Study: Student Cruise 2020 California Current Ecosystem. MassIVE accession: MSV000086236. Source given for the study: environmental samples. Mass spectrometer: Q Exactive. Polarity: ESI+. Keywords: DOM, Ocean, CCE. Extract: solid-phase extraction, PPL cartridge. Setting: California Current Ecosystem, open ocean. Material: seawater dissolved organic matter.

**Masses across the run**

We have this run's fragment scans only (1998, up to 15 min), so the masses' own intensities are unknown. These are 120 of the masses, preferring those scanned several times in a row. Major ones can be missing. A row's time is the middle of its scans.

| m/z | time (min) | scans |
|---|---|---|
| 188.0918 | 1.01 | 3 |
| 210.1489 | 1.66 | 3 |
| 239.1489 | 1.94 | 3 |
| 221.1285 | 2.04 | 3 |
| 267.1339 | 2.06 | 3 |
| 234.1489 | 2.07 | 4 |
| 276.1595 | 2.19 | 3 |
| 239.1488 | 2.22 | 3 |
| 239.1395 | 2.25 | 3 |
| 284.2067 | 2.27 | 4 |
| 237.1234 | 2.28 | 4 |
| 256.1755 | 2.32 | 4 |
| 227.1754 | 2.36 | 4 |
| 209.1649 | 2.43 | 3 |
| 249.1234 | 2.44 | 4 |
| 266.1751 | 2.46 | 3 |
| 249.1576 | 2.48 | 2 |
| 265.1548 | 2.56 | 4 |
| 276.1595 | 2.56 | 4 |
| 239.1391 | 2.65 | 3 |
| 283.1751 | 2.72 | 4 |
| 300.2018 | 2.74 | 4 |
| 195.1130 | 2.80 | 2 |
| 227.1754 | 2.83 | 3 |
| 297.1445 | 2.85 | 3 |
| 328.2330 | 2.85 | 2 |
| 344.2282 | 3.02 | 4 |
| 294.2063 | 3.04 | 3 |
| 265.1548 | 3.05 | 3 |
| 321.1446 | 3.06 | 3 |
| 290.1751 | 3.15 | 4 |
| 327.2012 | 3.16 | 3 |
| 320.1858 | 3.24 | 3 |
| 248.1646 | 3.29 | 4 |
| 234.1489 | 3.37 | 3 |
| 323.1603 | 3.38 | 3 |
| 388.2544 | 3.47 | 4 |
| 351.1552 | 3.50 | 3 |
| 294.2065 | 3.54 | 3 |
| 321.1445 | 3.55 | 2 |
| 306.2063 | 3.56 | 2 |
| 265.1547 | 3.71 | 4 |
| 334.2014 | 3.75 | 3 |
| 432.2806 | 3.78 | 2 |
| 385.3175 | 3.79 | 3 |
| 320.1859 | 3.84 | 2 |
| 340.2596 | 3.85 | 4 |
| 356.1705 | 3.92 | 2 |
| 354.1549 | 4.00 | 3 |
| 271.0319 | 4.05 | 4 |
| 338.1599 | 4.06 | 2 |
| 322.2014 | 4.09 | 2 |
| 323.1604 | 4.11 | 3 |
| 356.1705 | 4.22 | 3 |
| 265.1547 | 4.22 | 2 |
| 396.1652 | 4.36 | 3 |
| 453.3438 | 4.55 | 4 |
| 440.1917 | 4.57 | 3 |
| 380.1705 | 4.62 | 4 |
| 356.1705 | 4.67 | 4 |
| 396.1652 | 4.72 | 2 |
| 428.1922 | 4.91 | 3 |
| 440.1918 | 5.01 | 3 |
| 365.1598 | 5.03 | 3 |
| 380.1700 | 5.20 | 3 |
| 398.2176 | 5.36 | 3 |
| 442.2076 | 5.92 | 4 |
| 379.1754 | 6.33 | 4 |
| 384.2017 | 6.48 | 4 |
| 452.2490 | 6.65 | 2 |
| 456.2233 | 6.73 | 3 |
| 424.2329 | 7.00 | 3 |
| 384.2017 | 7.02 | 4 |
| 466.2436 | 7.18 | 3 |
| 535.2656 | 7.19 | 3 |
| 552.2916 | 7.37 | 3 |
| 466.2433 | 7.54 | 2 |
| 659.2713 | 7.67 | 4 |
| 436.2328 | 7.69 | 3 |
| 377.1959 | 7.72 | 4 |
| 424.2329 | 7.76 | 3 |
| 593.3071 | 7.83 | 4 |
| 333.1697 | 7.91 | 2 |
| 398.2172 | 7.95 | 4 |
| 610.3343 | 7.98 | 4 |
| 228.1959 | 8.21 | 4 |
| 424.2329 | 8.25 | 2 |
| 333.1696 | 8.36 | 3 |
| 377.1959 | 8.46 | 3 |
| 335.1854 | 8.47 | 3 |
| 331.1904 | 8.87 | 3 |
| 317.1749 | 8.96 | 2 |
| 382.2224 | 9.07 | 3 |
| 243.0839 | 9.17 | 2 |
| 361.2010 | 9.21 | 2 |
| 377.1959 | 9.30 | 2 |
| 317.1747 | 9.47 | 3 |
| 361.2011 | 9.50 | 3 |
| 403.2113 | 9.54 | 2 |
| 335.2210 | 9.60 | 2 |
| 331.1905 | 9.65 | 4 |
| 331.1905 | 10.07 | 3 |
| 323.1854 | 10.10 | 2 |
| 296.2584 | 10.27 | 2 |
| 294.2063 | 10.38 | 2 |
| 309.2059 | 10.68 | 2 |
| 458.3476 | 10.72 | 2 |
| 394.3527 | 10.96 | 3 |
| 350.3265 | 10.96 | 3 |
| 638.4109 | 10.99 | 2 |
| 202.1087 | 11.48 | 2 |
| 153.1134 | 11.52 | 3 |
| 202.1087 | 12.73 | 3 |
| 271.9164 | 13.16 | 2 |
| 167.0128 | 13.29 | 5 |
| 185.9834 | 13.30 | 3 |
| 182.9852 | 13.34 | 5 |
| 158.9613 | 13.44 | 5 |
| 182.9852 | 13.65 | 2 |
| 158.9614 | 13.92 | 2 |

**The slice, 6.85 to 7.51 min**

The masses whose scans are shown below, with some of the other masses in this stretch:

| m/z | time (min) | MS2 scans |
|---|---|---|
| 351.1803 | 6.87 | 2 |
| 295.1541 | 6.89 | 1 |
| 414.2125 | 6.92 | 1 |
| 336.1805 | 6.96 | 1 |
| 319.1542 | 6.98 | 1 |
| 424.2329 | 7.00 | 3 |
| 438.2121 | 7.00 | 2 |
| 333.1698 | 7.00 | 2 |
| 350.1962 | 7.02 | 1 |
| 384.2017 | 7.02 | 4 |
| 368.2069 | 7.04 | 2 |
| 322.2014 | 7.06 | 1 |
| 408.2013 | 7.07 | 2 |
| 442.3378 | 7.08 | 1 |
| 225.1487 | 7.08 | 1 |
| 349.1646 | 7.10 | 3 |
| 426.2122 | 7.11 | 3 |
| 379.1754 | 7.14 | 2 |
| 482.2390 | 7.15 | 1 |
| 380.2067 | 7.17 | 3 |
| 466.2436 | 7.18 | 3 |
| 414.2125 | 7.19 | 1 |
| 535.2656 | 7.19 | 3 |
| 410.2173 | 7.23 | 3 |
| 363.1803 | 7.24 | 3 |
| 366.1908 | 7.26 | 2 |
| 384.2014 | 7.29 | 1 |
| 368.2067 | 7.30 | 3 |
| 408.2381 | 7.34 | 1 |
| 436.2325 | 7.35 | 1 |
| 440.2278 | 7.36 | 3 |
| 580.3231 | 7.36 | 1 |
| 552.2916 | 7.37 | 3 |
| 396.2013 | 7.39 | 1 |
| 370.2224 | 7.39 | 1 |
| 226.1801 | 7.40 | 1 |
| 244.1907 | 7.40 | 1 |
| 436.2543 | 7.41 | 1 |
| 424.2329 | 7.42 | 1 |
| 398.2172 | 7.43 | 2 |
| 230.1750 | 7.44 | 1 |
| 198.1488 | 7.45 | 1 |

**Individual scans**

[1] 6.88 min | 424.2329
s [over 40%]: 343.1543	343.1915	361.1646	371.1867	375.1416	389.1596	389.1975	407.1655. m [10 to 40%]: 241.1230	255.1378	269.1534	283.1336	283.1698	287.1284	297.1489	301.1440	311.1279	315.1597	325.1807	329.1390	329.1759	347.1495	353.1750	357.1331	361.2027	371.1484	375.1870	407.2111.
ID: Likely formula C22H30O7 ([M+NH4]+, ion C22H34NO7+).
Peak formulas, by exact mass:
- m/z 389.1975 C22H29O6+
- m/z 371.1867 C22H27O5+
- m/z 361.2027 C21H29O5+
- m/z 361.1646 C20H25O6+
- m/z 353.1750 C22H25O4+
- m/z 347.1495 C19H23O6+
- m/z 343.1915 C21H27O4+
- m/z 343.1543 C20H23O5+
- m/z 329.1759 C20H25O4+
- m/z 329.1390 C19H21O5+
- m/z 325.1807 C21H25O3+
- m/z 315.1597 C19H23O4+
- m/z 311.1279 C19H19O4+
- m/z 297.1489 C19H21O3+
- m/z 283.1698 C19H23O2+

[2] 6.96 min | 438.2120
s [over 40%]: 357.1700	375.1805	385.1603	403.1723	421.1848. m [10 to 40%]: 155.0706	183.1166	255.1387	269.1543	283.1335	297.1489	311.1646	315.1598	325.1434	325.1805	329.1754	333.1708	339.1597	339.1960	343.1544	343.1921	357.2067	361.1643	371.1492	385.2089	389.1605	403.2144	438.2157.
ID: Likely formula C22H28O8 ([M+NH4]+, ion C22H32NO8+).
Peak formulas, by exact mass:
- m/z 438.2157 C22H32NO8+ (precursor)
- m/z 389.1605 C21H25O7+
- m/z 375.1805 C21H27O6+
- m/z 371.1492 C21H23O6+
- m/z 361.1643 C20H25O6+
- m/z 357.1700 C21H25O5+
- m/z 343.1921 C21H27O4+
- m/z 343.1544 C20H23O5+
- m/z 339.1597 C21H23O4+
- m/z 333.1708 C19H25O5+
- m/z 329.1754 C20H25O4+
- m/z 325.1805 C21H25O3+
- m/z 325.1434 C20H21O4+
- m/z 315.1598 C19H23O4+
- m/z 311.1646 C20H23O3+
- m/z 297.1489 C19H21O3+
- m/z 269.1543 C18H21O2+
- m/z 255.1387 C17H19O2+
- m/z 183.1166 C14H15+
- m/z 155.0706 C8H11O3+

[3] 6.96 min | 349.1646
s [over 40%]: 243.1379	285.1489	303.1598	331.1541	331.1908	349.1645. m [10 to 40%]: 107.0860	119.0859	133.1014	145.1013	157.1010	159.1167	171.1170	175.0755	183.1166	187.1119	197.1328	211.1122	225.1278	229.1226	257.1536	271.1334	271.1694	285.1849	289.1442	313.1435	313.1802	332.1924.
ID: Likely formula C19H24O6 ([M+H]+, ion C19H25O6+).
Peak formulas, by exact mass:
- m/z 349.1645 C19H25O6+ (precursor)
- m/z 331.1541 C19H23O5+
- m/z 313.1435 C19H21O4+
- m/z 303.1598 C18H23O4+
- m/z 289.1442 C17H21O4+
- m/z 285.1489 C18H21O3+
- m/z 271.1694 C18H23O2+
- m/z 271.1334 C17H19O3+
- m/z 257.1536 C17H21O2+
- m/z 243.1379 C16H19O2+
- m/z 229.1226 C15H17O2+
- m/z 225.1278 C16H17O+
- m/z 211.1122 C15H15O+
- m/z 197.1328 C15H17+
- m/z 187.1119 C13H15O+
- m/z 183.1166 C14H15+
- m/z 175.0755 C11H11O2+
- m/z 171.1170 C13H15+
- m/z 159.1167 C12H15+
- m/z 157.1010 C12H13+
- m/z 145.1013 C11H13+
- m/z 133.1014 C10H13+
- m/z 119.0859 C9H11+
- m/z 107.0860 C8H11+

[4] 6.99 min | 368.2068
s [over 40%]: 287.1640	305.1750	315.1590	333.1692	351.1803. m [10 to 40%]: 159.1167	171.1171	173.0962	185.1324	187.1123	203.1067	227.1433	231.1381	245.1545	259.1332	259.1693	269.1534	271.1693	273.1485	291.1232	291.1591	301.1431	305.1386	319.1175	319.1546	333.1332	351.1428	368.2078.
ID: Likely formula C19H26O6 ([M+NH4]+, ion C19H30NO6+).
Peak formulas, by exact mass:
- m/z 368.2078 C19H30NO6+ (precursor)
- m/z 351.1803 C19H27O6+
- m/z 319.1546 C18H23O5+
- m/z 315.1590 C19H23O4+
- m/z 305.1750 C18H25O4+
- m/z 305.1386 C17H21O5+
- m/z 291.1591 C17H23O4+
- m/z 291.1232 C16H19O5+
- m/z 287.1640 C18H23O3+
- m/z 273.1485 C17H21O3+
- m/z 271.1693 C18H23O2+
- m/z 269.1534 C18H21O2+
- m/z 259.1693 C17H23O2+
- m/z 259.1332 C16H19O3+
- m/z 245.1545 C16H21O2+
- m/z 231.1381 C15H19O2+
- m/z 227.1433 C16H19O+
- m/z 203.1067 C13H15O2+
- m/z 187.1123 C13H15O+
- m/z 185.1324 C14H17+
- m/z 173.0962 C12H13O+
- m/z 171.1171 C13H15+
- m/z 159.1167 C12H15+

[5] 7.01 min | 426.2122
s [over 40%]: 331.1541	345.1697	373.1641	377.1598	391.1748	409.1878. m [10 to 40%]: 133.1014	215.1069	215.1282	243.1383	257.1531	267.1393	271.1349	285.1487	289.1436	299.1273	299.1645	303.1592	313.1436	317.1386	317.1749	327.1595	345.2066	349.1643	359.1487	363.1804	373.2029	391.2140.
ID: Likely formula C21H28O8 ([M+NH4]+, ion C21H32NO8+).
Peak formulas, by exact mass:
- m/z 409.1878 C21H29O8+
- m/z 377.1598 C20H25O7+
- m/z 363.1804 C20H27O6+
- m/z 359.1487 C20H23O6+
- m/z 345.1697 C20H25O5+
- m/z 331.1541 C19H23O5+
- m/z 327.1595 C20H23O4+
- m/z 317.1749 C19H25O4+
- m/z 317.1386 C18H21O5+
- m/z 313.1436 C19H21O4+
- m/z 303.1592 C18H23O4+
- m/z 299.1645 C19H23O3+
- m/z 289.1436 C17H21O4+
- m/z 285.1487 C18H21O3+
- m/z 267.1393 C18H19O2+
- m/z 243.1383 C16H19O2+
- m/z 215.1282 C11H19O4+
- m/z 215.1069 C14H15O2+
- m/z 133.1014 C10H13+

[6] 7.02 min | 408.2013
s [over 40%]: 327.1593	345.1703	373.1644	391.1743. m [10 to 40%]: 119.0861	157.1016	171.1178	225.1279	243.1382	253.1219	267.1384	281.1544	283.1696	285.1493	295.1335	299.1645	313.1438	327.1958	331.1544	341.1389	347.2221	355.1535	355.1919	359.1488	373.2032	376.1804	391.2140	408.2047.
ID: Likely formula C21H26O7 ([M+NH4]+, ion C21H30NO7+).
Peak formulas, by exact mass:
- m/z 408.2047 C21H30NO7+ (precursor)
- m/z 373.1644 C21H25O6+
- m/z 359.1488 C20H23O6+
- m/z 345.1703 C20H25O5+
- m/z 341.1389 C20H21O5+
- m/z 331.1544 C19H23O5+
- m/z 327.1593 C20H23O4+
- m/z 313.1438 C19H21O4+
- m/z 299.1645 C19H23O3+
- m/z 295.1335 C19H19O3+
- m/z 285.1493 C18H21O3+
- m/z 283.1696 C19H23O2+
- m/z 281.1544 C19H21O2+
- m/z 267.1384 C18H19O2+
- m/z 243.1382 C16H19O2+
- m/z 225.1279 C16H17O+
- m/z 171.1178 C13H15+
- m/z 157.1016 C12H13+
- m/z 119.0861 C9H11+

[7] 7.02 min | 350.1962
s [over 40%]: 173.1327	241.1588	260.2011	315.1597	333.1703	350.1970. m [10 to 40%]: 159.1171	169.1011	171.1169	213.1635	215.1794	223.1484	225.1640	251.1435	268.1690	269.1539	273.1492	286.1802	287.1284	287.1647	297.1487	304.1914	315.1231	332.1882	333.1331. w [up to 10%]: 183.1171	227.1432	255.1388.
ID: Composition C19H28NO5+; not identified further.
Peak formulas, by exact mass:
- m/z 350.1970 C19H28NO5+ (precursor)
- m/z 333.1703 C19H25O5+
- m/z 315.1597 C19H23O4+
- m/z 304.1914 C18H26NO3+
- m/z 297.1487 C19H21O3+
- m/z 287.1647 C18H23O3+
- m/z 287.1284 C17H19O4+
- m/z 286.1802 C18H24NO2+
- m/z 273.1492 C17H21O3+
- m/z 269.1539 C18H21O2+
- m/z 260.2011 C17H26NO+
- m/z 255.1388 C17H19O2+
- m/z 251.1435 C18H19O+
- m/z 241.1588 C17H21O+
- m/z 227.1432 C16H19O+
- m/z 225.1640 C17H21+
- m/z 223.1484 C17H19+
- m/z 215.1794 C16H23+
- m/z 213.1635 C16H21+
- m/z 183.1171 C14H15+
- m/z 173.1327 C13H17+
- m/z 171.1169 C13H15+
- m/z 169.1011 C13H13+
- m/z 159.1171 C12H15+

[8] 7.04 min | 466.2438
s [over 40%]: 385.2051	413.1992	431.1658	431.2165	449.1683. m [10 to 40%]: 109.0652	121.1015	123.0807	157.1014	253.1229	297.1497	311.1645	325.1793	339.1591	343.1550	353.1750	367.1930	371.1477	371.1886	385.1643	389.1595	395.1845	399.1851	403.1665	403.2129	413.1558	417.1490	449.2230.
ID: Likely formula C24H32O8 ([M+NH4]+, ion C24H36NO8+).

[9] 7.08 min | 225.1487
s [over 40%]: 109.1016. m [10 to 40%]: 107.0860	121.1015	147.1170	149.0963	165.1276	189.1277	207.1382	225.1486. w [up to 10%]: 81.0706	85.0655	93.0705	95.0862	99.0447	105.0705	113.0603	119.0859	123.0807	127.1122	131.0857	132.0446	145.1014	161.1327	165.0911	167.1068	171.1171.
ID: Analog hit: 7-methylidene-10-oxo-4-propan-2-ylundec-5-enoic acid | C=C(C=CC(CCC(=O)O)C(C)C)CCC(C)=O | [M+H]+ | delta -28.0313 | -C2H4. Ion C13H21O3+, neutral C13H20O3. Treat the relationship as a lead only.
Peak formulas, by exact mass:
- m/z 225.1486 C13H21O3+ (precursor)
- m/z 207.1382 C13H19O2+
- m/z 189.1277 C13H17O+
- m/z 171.1171 C13H15+
- m/z 167.1068 C10H15O2+
- m/z 165.1276 C11H17O+
- m/z 165.0911 C10H13O2+
- m/z 161.1327 C12H17+
- m/z 149.0963 C10H13O+
- m/z 147.1170 C11H15+
- m/z 145.1014 C11H13+
- m/z 131.0857 C10H11+
- m/z 127.1122 C8H15O+
- m/z 123.0807 C8H11O+
- m/z 121.1015 C9H13+
- m/z 119.0859 C9H11+
- m/z 113.0603 C6H9O2+
- m/z 109.1016 C8H13+
- m/z 107.0860 C8H11+
- m/z 105.0705 C8H9+
- m/z 99.0447 C5H7O2+
- m/z 95.0862 C7H11+
- m/z 93.0705 C7H9+
- m/z 85.0655 C5H9O+
- m/z 81.0706 C6H9+

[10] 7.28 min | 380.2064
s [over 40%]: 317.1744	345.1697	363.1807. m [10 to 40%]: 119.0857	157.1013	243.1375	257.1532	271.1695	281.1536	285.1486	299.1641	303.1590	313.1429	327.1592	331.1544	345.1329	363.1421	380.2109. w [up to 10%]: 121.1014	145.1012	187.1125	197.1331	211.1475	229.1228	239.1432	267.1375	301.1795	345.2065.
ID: Likely formula C20H26O6 ([M+NH4]+, ion C20H30NO6+).
Peak formulas, by exact mass:
- m/z 380.2109 C20H30NO6+ (precursor)
- m/z 363.1807 C20H27O6+
- m/z 345.1697 C20H25O5+
- m/z 331.1544 C19H23O5+
- m/z 327.1592 C20H23O4+
- m/z 303.1590 C18H23O4+
- m/z 299.1641 C19H23O3+
- m/z 285.1486 C18H21O3+
- m/z 281.1536 C19H21O2+
- m/z 271.1695 C18H23O2+
- m/z 239.1432 C17H19O+
- m/z 229.1228 C15H17O2+
- m/z 197.1331 C15H17+
- m/z 187.1125 C13H15O+
- m/z 157.1013 C12H13+
- m/z 145.1012 C11H13+
- m/z 121.1014 C9H13+
- m/z 119.0857 C9H11+

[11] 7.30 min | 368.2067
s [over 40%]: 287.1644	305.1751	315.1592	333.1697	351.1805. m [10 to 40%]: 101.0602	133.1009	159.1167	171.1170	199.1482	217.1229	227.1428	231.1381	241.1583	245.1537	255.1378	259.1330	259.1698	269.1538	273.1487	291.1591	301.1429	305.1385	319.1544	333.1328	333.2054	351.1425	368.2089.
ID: Likely formula C19H26O6 ([M+NH4]+, ion C19H30NO6+).
Peak formulas, by exact mass:
- m/z 368.2089 C19H30NO6+ (precursor)
- m/z 351.1805 C19H27O6+
- m/z 333.1697 C19H25O5+
- m/z 319.1544 C18H23O5+
- m/z 315.1592 C19H23O4+
- m/z 305.1751 C18H25O4+
- m/z 305.1385 C17H21O5+
- m/z 291.1591 C17H23O4+
- m/z 287.1644 C18H23O3+
- m/z 273.1487 C17H21O3+
- m/z 269.1538 C18H21O2+
- m/z 259.1698 C17H23O2+
- m/z 259.1330 C16H19O3+
- m/z 255.1378 C17H19O2+
- m/z 245.1537 C16H21O2+
- m/z 231.1381 C15H19O2+
- m/z 227.1428 C16H19O+
- m/z 217.1229 C14H17O2+
- m/z 199.1482 C15H19+
- m/z 171.1170 C13H15+
- m/z 159.1167 C12H15+
- m/z 133.1009 C10H13+
- m/z 101.0602 C5H9O2+

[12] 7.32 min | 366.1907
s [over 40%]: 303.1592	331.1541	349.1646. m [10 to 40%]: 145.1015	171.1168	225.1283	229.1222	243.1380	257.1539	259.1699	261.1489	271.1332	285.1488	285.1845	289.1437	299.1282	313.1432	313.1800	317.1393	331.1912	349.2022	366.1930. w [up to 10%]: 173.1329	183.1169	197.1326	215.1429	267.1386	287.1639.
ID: Composition C19H28NO6+; not identified further.
Peak formulas, by exact mass:
- m/z 366.1930 C19H28NO6+ (precursor)
- m/z 349.1646 C19H25O6+
- m/z 331.1541 C19H23O5+
- m/z 317.1393 C18H21O5+
- m/z 313.1432 C19H21O4+
- m/z 303.1592 C18H23O4+
- m/z 299.1282 C18H19O4+
- m/z 289.1437 C17H21O4+
- m/z 285.1488 C18H21O3+
- m/z 271.1332 C17H19O3+
- m/z 267.1386 C18H19O2+
- m/z 261.1489 C16H21O3+
- m/z 259.1699 C17H23O2+
- m/z 257.1539 C17H21O2+
- m/z 243.1380 C16H19O2+
- m/z 229.1222 C15H17O2+
- m/z 225.1283 C16H17O+
- m/z 215.1429 C15H19O+
- m/z 197.1326 C15H17+
- m/z 183.1169 C14H15+
- m/z 173.1329 C13H17+
- m/z 171.1168 C13H15+
- m/z 145.1015 C11H13+

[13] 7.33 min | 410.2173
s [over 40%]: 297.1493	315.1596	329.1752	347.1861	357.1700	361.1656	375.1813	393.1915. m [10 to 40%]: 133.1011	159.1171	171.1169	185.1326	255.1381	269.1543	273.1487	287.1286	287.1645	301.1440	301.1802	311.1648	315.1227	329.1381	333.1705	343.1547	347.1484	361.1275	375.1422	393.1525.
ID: Likely formula C21H28O7 ([M+NH4]+, ion C21H32NO7+).
Peak formulas, by exact mass:
- m/z 393.1915 C21H29O7+
- m/z 375.1813 C21H27O6+
- m/z 361.1656 C20H25O6+
- m/z 357.1700 C21H25O5+
- m/z 347.1861 C20H27O5+
- m/z 343.1547 C20H23O5+
- m/z 333.1705 C19H25O5+
- m/z 329.1752 C20H25O4+
- m/z 315.1596 C19H23O4+
- m/z 315.1227 C18H19O5+
- m/z 311.1648 C20H23O3+
- m/z 301.1802 C19H25O3+
- m/z 301.1440 C18H21O4+
- m/z 297.1493 C19H21O3+
- m/z 287.1645 C18H23O3+
- m/z 273.1487 C17H21O3+
- m/z 269.1543 C18H21O2+
- m/z 185.1326 C14H17+
- m/z 171.1169 C13H15+
- m/z 159.1171 C12H15+
- m/z 133.1011 C10H13+

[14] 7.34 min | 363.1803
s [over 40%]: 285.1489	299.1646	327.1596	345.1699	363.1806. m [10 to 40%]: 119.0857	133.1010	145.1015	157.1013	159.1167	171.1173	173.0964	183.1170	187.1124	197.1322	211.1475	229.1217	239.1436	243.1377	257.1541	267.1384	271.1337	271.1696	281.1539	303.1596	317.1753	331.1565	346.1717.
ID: Composition C20H27O6+; not identified further.
Peak formulas, by exact mass:
- m/z 363.1806 C20H27O6+ (precursor)
- m/z 345.1699 C20H25O5+
- m/z 327.1596 C20H23O4+
- m/z 317.1753 C19H25O4+
- m/z 303.1596 C18H23O4+
- m/z 299.1646 C19H23O3+
- m/z 285.1489 C18H21O3+
- m/z 281.1539 C19H21O2+
- m/z 271.1696 C18H23O2+
- m/z 271.1337 C17H19O3+
- m/z 267.1384 C18H19O2+
- m/z 257.1541 C17H21O2+
- m/z 239.1436 C17H19O+
- m/z 197.1322 C15H17+
- m/z 187.1124 C13H15O+
- m/z 183.1170 C14H15+
- m/z 173.0964 C12H13O+
- m/z 171.1173 C13H15+
- m/z 159.1167 C12H15+
- m/z 157.1013 C12H13+
- m/z 145.1015 C11H13+
- m/z 133.1010 C10H13+
- m/z 119.0857 C9H11+

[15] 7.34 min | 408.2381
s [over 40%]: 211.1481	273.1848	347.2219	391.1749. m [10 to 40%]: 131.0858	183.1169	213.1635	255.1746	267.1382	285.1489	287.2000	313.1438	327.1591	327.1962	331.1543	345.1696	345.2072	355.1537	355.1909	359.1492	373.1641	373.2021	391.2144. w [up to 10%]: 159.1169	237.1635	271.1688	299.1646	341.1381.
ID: Likely formula C22H30O6 ([M+NH4]+, ion C22H34NO6+).
Peak formulas, by exact mass:
- m/z 373.2021 C22H29O5+
- m/z 355.1909 C22H27O4+
- m/z 347.2219 C21H31O4+
- m/z 345.2072 C21H29O4+
- m/z 345.1696 C20H25O5+
- m/z 331.1543 C19H23O5+
- m/z 327.1962 C21H27O3+
- m/z 327.1591 C20H23O4+
- m/z 313.1438 C19H21O4+
- m/z 299.1646 C19H23O3+
- m/z 273.1848 C18H25O2+
- m/z 255.1746 C18H23O+
- m/z 213.1635 C16H21+
- m/z 211.1481 C16H19+
- m/z 183.1169 C14H15+
- m/z 159.1169 C12H15+
- m/z 131.0858 C10H11+

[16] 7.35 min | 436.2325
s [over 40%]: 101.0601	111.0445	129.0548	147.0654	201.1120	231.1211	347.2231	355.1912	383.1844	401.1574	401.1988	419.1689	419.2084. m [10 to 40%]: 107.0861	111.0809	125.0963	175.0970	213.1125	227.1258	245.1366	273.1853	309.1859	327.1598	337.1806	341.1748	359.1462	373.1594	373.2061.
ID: Likely formula C23H30O7 ([M+NH4]+, ion C23H34NO7+).
Peak formulas, by exact mass:
- m/z 419.2084 C23H31O7+
- m/z 355.1912 C22H27O4+
- m/z 347.2231 C21H31O4+
- m/z 341.1748 C21H25O4+
- m/z 337.1806 C22H25O3+
- m/z 327.1598 C20H23O4+
- m/z 309.1859 C21H25O2+
- m/z 273.1853 C18H25O2+
- m/z 213.1125 C11H17O4+
- m/z 201.1120 C10H17O4+
- m/z 175.0970 C8H15O4+
- m/z 147.0654 C6H11O4+
- m/z 129.0548 C6H9O3+
- m/z 125.0963 C8H13O+
- m/z 111.0809 C7H11O+
- m/z 111.0445 C6H7O2+
- m/z 107.0861 C8H11+
- m/z 101.0601 C5H9O2+

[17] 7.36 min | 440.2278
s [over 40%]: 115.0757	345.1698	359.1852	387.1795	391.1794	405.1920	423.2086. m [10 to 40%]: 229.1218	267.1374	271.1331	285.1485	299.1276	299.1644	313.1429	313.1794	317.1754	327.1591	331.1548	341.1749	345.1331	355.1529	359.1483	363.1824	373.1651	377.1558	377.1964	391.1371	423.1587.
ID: Likely formula C22H30O8 ([M+NH4]+, ion C22H34NO8+).
Peak formulas, by exact mass:
- m/z 405.1920 C22H29O7+
- m/z 377.1964 C21H29O6+
- m/z 373.1651 C21H25O6+
- m/z 363.1824 C20H27O6+
- m/z 359.1852 C21H27O5+
- m/z 345.1698 C20H25O5+
- m/z 345.1331 C19H21O6+
- m/z 341.1749 C21H25O4+
- m/z 331.1548 C19H23O5+
- m/z 327.1591 C20H23O4+
- m/z 317.1754 C19H25O4+
- m/z 299.1644 C19H23O3+
- m/z 115.0757 C6H11O2+

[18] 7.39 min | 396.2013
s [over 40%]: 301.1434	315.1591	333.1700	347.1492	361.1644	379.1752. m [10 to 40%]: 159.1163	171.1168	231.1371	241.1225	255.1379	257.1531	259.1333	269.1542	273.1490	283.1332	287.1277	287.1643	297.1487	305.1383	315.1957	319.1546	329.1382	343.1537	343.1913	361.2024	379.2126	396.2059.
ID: Likely formula C20H26O7 ([M+NH4]+, ion C20H30NO7+).
Peak formulas, by exact mass:
- m/z 396.2059 C20H30NO7+ (precursor)
- m/z 379.1752 C20H27O7+
- m/z 361.1644 C20H25O6+
- m/z 347.1492 C19H23O6+
- m/z 333.1700 C19H25O5+
- m/z 329.1382 C19H21O5+
- m/z 319.1546 C18H23O5+
- m/z 315.1591 C19H23O4+
- m/z 305.1383 C17H21O5+
- m/z 301.1434 C18H21O4+
- m/z 297.1487 C19H21O3+
- m/z 287.1643 C18H23O3+
- m/z 287.1277 C17H19O4+
- m/z 283.1332 C18H19O3+
- m/z 273.1490 C17H21O3+
- m/z 269.1542 C18H21O2+
- m/z 259.1333 C16H19O3+
- m/z 255.1379 C17H19O2+
- m/z 171.1168 C13H15+

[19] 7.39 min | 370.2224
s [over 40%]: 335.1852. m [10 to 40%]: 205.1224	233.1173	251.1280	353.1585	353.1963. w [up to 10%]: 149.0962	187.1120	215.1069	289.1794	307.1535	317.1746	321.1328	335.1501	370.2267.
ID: Likely formula C19H28O6 ([M+NH4]+, ion C19H32NO6+).
Peak formulas, by exact mass:
- m/z 370.2267 C19H32NO6+ (precursor)
- m/z 353.1963 C19H29O6+
- m/z 335.1852 C19H27O5+
- m/z 317.1746 C19H25O4+
- m/z 251.1280 C14H19O4+
- m/z 205.1224 C13H17O2+
- m/z 187.1120 C13H15O+
- m/z 149.0962 C10H13O+

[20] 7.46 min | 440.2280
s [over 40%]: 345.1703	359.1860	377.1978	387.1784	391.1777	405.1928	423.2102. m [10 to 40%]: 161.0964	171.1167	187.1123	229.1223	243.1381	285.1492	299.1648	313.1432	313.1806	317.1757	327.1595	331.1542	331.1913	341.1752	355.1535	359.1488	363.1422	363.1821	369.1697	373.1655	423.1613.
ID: Likely formula C22H30O8 ([M+NH4]+, ion C22H34NO8+).
Peak formulas, by exact mass:
- m/z 405.1928 C22H29O7+
- m/z 391.1777 C21H27O7+
- m/z 377.1978 C21H29O6+
- m/z 373.1655 C21H25O6+
- m/z 369.1697 C22H25O5+
- m/z 363.1821 C20H27O6+
- m/z 359.1860 C21H27O5+
- m/z 359.1488 C20H23O6+
- m/z 345.1703 C20H25O5+
- m/z 341.1752 C21H25O4+
- m/z 331.1913 C20H27O4+
- m/z 331.1542 C19H23O5+
- m/z 327.1595 C20H23O4+
- m/z 317.1757 C19H25O4+
- m/z 313.1806 C20H25O3+
- m/z 299.1648 C19H23O3+
- m/z 243.1381 C16H19O2+
- m/z 229.1223 C15H17O2+
- m/z 187.1123 C13H15O+
- m/z 171.1167 C13H15+
- m/z 161.0964 C11H13O+

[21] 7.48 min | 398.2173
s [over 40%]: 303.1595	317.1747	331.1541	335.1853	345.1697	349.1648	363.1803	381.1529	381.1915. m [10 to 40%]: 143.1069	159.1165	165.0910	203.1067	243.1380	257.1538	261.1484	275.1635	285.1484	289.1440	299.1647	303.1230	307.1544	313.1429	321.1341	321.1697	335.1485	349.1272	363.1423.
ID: Likely formula C20H28O7 ([M+NH4]+, ion C20H32NO7+).
Peak formulas, by exact mass:
- m/z 381.1915 C20H29O7+
- m/z 363.1803 C20H27O6+
- m/z 349.1648 C19H25O6+
- m/z 345.1697 C20H25O5+
- m/z 335.1853 C19H27O5+
- m/z 331.1541 C19H23O5+
- m/z 321.1697 C18H25O5+
- m/z 321.1341 C17H21O6+
- m/z 317.1747 C19H25O4+
- m/z 307.1544 C17H23O5+
- m/z 303.1595 C18H23O4+
- m/z 303.1230 C17H19O5+
- m/z 299.1647 C19H23O3+
- m/z 289.1440 C17H21O4+
- m/z 285.1484 C18H21O3+
- m/z 261.1484 C16H21O3+
- m/z 257.1538 C17H21O2+
- m/z 203.1067 C13H15O2+
- m/z 165.0910 C10H13O2+
- m/z 159.1165 C12H15+
- m/z 143.1069 C8H15O2+

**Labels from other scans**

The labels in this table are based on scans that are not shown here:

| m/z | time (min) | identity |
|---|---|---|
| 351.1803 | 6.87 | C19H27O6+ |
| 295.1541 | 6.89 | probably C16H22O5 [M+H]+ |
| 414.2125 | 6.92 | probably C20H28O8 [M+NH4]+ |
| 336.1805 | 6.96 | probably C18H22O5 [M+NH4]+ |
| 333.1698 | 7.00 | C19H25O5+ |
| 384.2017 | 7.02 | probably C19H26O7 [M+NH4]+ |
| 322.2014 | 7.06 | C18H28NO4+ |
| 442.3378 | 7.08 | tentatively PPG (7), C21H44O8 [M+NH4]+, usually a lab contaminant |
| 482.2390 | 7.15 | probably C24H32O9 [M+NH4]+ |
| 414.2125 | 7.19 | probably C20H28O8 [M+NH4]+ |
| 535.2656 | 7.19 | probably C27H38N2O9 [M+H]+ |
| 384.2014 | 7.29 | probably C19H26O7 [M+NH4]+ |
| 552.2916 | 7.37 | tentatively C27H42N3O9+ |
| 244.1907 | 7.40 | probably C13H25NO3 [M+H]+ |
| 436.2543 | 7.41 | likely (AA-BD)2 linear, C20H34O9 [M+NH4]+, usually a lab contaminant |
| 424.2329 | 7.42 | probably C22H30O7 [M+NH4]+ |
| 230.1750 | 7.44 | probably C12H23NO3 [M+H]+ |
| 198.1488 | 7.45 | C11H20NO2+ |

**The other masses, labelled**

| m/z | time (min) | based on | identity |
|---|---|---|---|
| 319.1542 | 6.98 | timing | probably [M+H]+ of the molecule that gives 336.1805 (C18H22O5) |
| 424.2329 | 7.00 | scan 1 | probably C22H30O7 [M+NH4]+ |
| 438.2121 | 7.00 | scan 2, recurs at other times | probably C22H28O8 [M+NH4]+ (perhaps background, or a peak's tail) |
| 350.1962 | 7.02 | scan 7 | C19H28NO5+ |
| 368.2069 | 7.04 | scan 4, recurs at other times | probably C19H26O6 [M+NH4]+ (perhaps background, or a peak's tail) |
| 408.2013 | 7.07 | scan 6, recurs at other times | probably C21H26O7 [M+NH4]+ (perhaps background, or a peak's tail) |
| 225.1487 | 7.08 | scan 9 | probably C13H20O3 [M+H]+ |
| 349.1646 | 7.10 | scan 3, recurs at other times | probably C19H24O6 [M+H]+ (perhaps background, or a peak's tail) |
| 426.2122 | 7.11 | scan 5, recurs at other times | probably C21H28O8 [M+NH4]+ (perhaps background, or a peak's tail) |
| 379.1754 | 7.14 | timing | probably [M+H-H2O]+ of the molecule that gives 414.2125 (C20H28O8) |
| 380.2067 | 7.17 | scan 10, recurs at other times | probably C20H26O6 [M+NH4]+ (perhaps background, or a peak's tail) |
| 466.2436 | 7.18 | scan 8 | probably C24H32O8 [M+NH4]+ |
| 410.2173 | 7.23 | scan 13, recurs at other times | probably C21H28O7 [M+NH4]+ (perhaps background, or a peak's tail) |
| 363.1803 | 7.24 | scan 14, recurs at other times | C20H27O6+ (perhaps background, or a peak's tail) |
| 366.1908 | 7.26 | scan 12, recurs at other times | C19H28NO6+ (perhaps background, or a peak's tail) |
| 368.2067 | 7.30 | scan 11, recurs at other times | probably C19H26O6 [M+NH4]+ (perhaps background, or a peak's tail) |
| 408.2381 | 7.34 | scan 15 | probably C22H30O6 [M+NH4]+ |
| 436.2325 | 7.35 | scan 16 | probably C23H30O7 [M+NH4]+ |
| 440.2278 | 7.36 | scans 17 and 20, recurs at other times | probably C22H30O8 [M+NH4]+ (perhaps background, or a peak's tail) |
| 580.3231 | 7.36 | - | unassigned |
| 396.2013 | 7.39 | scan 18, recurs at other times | probably C20H26O7 [M+NH4]+ (perhaps background, or a peak's tail) |
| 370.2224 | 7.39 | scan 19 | probably C19H28O6 [M+NH4]+ |
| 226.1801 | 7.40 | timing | probably [M+H-H2O]+ of the molecule that gives 244.1907 (C13H25NO3) |
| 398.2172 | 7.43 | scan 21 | probably C20H28O7 [M+NH4]+ |

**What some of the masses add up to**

- At 6.96 min, 2 masses probably come from one molecule, C18H22O5: 336.1805 [M+NH4]+ and 319.1542 [M+H]+.
- At 7.19 min, 2 masses probably come from one molecule, C20H28O8: 414.2125 [M+NH4]+ and 379.1754 [M+H-H2O]+.
- At 7.40 min, 2 masses probably come from one molecule, C13H25NO3: 244.1907 [M+H]+ and 226.1801 [M+H-H2O]+.